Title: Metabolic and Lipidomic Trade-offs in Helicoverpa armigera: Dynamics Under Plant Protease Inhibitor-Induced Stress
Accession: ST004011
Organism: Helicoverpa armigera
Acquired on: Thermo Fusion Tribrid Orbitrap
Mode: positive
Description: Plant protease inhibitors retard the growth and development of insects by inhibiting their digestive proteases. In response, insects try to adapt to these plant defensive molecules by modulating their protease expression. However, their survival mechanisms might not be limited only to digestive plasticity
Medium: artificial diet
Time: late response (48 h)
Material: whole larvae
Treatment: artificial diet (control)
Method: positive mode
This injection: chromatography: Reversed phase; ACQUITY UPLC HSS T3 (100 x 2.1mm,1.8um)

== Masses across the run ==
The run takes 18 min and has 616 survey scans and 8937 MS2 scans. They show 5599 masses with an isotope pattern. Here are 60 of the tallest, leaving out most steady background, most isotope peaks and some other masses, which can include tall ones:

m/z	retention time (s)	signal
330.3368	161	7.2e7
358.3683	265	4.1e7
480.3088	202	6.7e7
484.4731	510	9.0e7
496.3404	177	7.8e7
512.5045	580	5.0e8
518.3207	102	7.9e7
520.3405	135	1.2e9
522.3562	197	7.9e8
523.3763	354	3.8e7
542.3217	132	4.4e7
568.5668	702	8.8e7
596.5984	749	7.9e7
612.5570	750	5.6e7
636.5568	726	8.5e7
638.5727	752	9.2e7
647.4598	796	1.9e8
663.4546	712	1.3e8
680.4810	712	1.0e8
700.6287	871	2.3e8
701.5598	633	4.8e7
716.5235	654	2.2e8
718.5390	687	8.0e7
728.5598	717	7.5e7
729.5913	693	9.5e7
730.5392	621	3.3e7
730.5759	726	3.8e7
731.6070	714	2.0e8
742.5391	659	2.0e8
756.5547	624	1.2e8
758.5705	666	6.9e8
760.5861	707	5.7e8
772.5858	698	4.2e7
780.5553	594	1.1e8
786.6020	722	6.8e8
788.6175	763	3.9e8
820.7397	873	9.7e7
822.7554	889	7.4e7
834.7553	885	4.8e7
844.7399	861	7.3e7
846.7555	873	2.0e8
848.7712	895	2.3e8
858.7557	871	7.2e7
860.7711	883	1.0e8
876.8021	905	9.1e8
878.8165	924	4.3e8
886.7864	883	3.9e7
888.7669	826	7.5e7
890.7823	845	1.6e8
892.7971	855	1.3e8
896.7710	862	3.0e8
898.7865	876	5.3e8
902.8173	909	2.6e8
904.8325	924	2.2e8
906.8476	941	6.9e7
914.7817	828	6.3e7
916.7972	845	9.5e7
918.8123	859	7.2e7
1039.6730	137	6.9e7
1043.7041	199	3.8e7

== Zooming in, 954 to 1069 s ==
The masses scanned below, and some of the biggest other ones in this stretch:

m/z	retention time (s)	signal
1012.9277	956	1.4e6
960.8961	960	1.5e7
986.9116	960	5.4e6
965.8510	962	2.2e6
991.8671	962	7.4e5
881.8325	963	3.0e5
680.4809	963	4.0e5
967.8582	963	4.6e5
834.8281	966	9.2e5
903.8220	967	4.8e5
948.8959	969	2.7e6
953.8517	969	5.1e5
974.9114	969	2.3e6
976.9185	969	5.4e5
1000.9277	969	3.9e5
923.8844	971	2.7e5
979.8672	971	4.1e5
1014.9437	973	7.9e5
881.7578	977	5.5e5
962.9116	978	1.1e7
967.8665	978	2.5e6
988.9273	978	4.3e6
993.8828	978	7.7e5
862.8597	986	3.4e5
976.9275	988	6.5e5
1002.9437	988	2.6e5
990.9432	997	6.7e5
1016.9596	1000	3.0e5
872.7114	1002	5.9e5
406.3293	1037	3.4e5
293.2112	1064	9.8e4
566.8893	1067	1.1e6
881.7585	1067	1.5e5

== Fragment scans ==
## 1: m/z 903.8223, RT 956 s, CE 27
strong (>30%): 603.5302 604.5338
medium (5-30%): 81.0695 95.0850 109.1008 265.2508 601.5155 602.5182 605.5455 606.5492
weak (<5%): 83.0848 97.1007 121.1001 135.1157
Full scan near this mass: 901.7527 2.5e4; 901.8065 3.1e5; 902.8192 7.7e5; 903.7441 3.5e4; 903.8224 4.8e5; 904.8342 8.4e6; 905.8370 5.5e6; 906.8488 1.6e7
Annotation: Composition C57H108NO6+; not identified further. The selected precursor is its M+1 isotope peak.

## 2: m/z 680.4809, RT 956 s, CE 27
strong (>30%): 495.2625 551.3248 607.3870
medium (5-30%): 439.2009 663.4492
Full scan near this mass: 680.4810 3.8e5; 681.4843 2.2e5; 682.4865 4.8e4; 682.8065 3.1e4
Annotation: Likely Tris(2,4-di-tert-butylphenyl)phosphate, CC(C)(C)c1ccc(OP(=O)(Oc2ccc(C(C)(C)C)cc2C(C)(C)C)Oc2ccc(C(C)(C)C)cc2C(C)(C)C)c(C(C)(C)C)c1 or a close isomer (C42H63O4P, [M+NH4]+). Confidence 0.75.
Possible structures for C42H63O4P [M+NH4]+ (probability): Tris(2,4-di-tert-butylphenyl)phosphate, CC(C)(C)c1ccc(OP(=O)(Oc2ccc(C(C)(C)C)cc2C(C)(C)C)Oc2ccc(C(C)(C)C)cc2C(C)(C)C)c(C(C)(C)C)c1 40%; tris(3,5-ditert-butylphenyl) phosphate, CC(C)(C)c1cc(OP(=O)(Oc2cc(C(C)(C)C)cc(C(C)(C)C)c2)Oc2cc(C(C)(C)C)cc(C(C)(C)C)c2)cc(C(C)(C)C)c1 4%; none of these 56%
Peak assignments: m/z 439.2009 C26H32O4P+; m/z 495.2625 C30H40O4P+ (loss of C12H27N); m/z 551.3248 C34H48O4P+ (loss of C8H19N); m/z 607.3870 C38H56O4P+ (loss of C4H11N); m/z 663.4492 C42H64O4P+ (loss of NH3)

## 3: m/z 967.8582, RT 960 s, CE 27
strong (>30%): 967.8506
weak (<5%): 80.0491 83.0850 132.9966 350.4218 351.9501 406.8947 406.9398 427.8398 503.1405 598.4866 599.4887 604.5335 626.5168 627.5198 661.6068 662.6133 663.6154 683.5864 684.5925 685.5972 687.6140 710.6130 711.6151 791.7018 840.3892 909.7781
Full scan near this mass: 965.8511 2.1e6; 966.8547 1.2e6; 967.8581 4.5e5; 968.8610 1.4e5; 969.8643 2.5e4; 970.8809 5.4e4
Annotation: Tentative composition C61H114NaO6+. The selected precursor is its M+2 isotope peak.

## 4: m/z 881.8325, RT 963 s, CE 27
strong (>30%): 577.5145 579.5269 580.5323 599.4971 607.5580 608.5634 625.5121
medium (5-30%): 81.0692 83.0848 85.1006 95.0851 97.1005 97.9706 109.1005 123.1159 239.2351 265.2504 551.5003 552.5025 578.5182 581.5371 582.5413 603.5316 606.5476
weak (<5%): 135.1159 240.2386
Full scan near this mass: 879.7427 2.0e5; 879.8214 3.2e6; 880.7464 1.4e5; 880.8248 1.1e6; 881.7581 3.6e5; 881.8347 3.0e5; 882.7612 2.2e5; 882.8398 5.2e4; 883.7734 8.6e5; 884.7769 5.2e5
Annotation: Tentative composition C54H109N2O6+. Another ion of the same compound would help confirm this. The spectrum may be mixed.

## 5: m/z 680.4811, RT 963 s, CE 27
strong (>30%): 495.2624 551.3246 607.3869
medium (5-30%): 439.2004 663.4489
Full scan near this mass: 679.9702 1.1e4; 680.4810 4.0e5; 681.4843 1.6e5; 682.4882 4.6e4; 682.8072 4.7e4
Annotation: Likely Tris(2,4-di-tert-butylphenyl)phosphate, CC(C)(C)c1ccc(OP(=O)(Oc2ccc(C(C)(C)C)cc2C(C)(C)C)Oc2ccc(C(C)(C)C)cc2C(C)(C)C)c(C(C)(C)C)c1 or a close isomer (C42H63O4P, [M+NH4]+). Confidence 0.75.
Possible structures for C42H63O4P [M+NH4]+ (probability): Tris(2,4-di-tert-butylphenyl)phosphate, CC(C)(C)c1ccc(OP(=O)(Oc2ccc(C(C)(C)C)cc2C(C)(C)C)Oc2ccc(C(C)(C)C)cc2C(C)(C)C)c(C(C)(C)C)c1 41%; tris(3,5-ditert-butylphenyl) phosphate, CC(C)(C)c1cc(OP(=O)(Oc2cc(C(C)(C)C)cc(C(C)(C)C)c2)Oc2cc(C(C)(C)C)cc(C(C)(C)C)c2)cc(C(C)(C)C)c1 4%; none of these 55%
Peak assignments: m/z 439.2004 C26H32O4P+; m/z 495.2624 C30H40O4P+ (loss of C12H27N); m/z 551.3246 C34H48O4P+ (loss of C8H19N); m/z 607.3869 C38H56O4P+ (loss of C4H11N); m/z 663.4489 C42H64O4P+ (loss of NH3)

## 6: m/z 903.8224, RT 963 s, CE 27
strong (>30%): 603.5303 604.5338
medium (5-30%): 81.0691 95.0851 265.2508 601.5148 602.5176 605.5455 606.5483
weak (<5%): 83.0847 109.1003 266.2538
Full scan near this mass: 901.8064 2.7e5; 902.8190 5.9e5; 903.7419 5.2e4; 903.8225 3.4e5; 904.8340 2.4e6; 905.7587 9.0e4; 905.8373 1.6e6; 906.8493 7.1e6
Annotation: Composition C57H108NO6+; not identified further. The selected precursor is its M+1 isotope peak.

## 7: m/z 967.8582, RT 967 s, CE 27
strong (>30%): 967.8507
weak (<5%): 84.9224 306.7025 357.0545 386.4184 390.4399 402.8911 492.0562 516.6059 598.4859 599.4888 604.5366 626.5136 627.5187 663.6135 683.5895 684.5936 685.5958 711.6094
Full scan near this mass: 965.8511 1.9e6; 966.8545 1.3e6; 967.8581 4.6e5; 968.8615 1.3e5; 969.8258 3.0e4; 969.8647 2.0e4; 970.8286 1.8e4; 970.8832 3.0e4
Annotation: Tentative composition C61H114NaO6+. The selected precursor is its M+2 isotope peak.

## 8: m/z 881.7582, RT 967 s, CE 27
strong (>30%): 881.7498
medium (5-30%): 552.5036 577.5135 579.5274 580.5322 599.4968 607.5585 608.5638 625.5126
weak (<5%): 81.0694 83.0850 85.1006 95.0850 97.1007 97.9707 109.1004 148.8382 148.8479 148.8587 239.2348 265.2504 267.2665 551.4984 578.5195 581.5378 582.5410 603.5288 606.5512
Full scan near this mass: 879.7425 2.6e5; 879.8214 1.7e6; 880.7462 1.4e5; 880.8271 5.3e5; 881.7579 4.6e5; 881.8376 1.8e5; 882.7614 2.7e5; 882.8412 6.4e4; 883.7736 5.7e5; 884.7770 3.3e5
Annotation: Composition C55H102NaO6+; not identified further. Confidence 0.94.
Peak assignments: m/z 81.0694 C6H9+; m/z 83.0850 C6H11+; m/z 85.1006 C6H13+; m/z 95.0850 C7H11+; m/z 97.1007 C7H13+; m/z 109.1004 C8H13+; m/z 239.2348 C16H31O+; m/z 265.2504 C18H33O+; m/z 267.2665 C18H35O+; m/z 579.5274 C35H72NaO4+; m/z 599.4968 C37H68NaO4+; m/z 607.5585 C37H76NaO4+; m/z 625.5126 C39H70NaO4+; m/z 881.7498 C55H102NaO6+ (precursor)

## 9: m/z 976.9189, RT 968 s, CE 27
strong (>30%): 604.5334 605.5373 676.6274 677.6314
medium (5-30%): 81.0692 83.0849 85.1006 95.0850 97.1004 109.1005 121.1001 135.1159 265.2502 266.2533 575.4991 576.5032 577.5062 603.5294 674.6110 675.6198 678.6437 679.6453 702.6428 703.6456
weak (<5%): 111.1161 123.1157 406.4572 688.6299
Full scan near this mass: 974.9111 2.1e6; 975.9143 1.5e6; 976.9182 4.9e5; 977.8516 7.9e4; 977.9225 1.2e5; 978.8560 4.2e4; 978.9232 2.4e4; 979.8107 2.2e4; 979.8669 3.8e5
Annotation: Composition C62H120NO6+; not identified further. The selected precursor is its M+2 isotope peak.

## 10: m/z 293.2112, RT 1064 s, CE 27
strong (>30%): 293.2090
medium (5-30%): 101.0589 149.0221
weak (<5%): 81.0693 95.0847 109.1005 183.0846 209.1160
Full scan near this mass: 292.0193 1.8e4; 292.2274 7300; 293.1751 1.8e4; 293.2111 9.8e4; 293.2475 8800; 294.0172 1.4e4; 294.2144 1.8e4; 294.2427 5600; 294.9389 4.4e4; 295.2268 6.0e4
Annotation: Tentative composition C18H29O3+. Confidence 0.73.
Peak assignments: m/z 81.0693 C6H9+; m/z 95.0847 C7H11+ (loss of C11H18O3); m/z 101.0589 C5H9O2+ (loss of C13H20O); m/z 109.1005 C8H13+ (loss of C10H16O3); m/z 209.1160 C12H17O3+ (loss of C6H12); m/z 293.2090 C18H29O3+ (precursor)

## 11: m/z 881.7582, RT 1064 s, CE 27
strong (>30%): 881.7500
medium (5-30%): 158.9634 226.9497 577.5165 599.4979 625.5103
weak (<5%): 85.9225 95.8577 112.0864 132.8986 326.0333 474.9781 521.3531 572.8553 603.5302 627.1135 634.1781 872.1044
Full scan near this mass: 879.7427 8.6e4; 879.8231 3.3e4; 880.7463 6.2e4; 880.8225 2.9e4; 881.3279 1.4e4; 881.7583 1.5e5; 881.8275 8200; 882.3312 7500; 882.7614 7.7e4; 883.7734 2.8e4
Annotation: Composition C55H102NaO6+; not identified further. Another ion of the same compound would help confirm this.

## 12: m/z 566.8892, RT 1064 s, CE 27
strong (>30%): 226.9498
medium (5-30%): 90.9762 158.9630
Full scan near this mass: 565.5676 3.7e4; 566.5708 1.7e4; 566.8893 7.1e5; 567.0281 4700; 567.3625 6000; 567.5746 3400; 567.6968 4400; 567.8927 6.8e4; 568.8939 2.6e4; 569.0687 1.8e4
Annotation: Likely salt cluster ion. Confidence 0.80.

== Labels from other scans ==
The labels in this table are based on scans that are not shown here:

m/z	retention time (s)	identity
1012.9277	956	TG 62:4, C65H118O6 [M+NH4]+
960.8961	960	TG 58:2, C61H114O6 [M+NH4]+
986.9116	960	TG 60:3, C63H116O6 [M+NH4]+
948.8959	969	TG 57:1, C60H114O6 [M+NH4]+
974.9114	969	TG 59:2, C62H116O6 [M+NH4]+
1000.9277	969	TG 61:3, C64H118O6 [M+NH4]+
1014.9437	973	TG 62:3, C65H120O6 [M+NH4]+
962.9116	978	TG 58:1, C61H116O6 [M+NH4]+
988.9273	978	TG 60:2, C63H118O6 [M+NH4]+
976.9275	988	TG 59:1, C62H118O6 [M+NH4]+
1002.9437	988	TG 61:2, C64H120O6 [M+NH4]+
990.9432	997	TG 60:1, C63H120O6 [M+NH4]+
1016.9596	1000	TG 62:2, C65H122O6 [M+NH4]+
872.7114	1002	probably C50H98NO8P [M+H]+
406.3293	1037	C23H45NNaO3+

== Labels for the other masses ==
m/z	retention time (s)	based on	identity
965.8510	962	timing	probably [M+Na]+ of the molecule that gives 960.8961 (TG 58:2)
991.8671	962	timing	probably [M+Na]+ of the molecule that gives 986.9116 (TG 60:3)
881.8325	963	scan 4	tentatively C54H109N2O6+ (the spectrum may be mixed)
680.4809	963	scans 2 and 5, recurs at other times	likely Tris(2,4-di-tert-butylphenyl)phosphate or an isomer, C42H63O4P [M+NH4]+, usually a lab contaminant (perhaps background, or a peak's tail)
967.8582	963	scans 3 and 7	perhaps an isotope peak of C61H114NaO6+
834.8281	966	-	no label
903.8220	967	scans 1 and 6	perhaps an isotope peak of C57H108NO6+
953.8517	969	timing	probably [M+Na]+ of the molecule that gives 948.8959 (TG 57:1)
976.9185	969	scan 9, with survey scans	probably an isotope peak of 974.9114
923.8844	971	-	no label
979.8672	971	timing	probably [M+Na]+ of the molecule that gives 974.9114 (TG 59:2)
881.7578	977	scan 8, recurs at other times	C55H102NaO6+ (perhaps background, or a peak's tail)
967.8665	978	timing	probably [M+Na]+ of the molecule that gives 962.9116 (TG 58:1)
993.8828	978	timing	probably [M+Na]+ of the molecule that gives 988.9273 (TG 60:2)
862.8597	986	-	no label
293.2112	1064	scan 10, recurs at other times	tentatively C18H29O3+ (perhaps background, or a peak's tail)
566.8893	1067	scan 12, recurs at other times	probably a salt cluster ion (perhaps background, or a peak's tail)
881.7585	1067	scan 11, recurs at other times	probably C55H102NaO6+ (perhaps background, or a peak's tail)

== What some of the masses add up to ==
- At 960 s, 2 masses probably come from one molecule, TG 58:2 (C61H114O6): 960.8961 [M+NH4]+ and 965.8510 [M+Na]+.
- At 960 s, 2 masses probably come from one molecule, TG 60:3 (C63H116O6): 986.9116 [M+NH4]+ and 991.8671 [M+Na]+.
- At 969 s, 2 masses probably come from one molecule, TG 57:1 (C60H114O6): 948.8959 [M+NH4]+ and 953.8517 [M+Na]+.
- At 969 s, 2 masses probably come from one molecule, TG 59:2 (C62H116O6): 974.9114 [M+NH4]+ and 979.8672 [M+Na]+.
- At 978 s, 2 masses probably come from one molecule, TG 58:1 (C61H116O6): 962.9116 [M+NH4]+ and 967.8665 [M+Na]+.
- At 978 s, 2 masses probably come from one molecule, TG 60:2 (C63H118O6): 988.9273 [M+NH4]+ and 993.8828 [M+Na]+.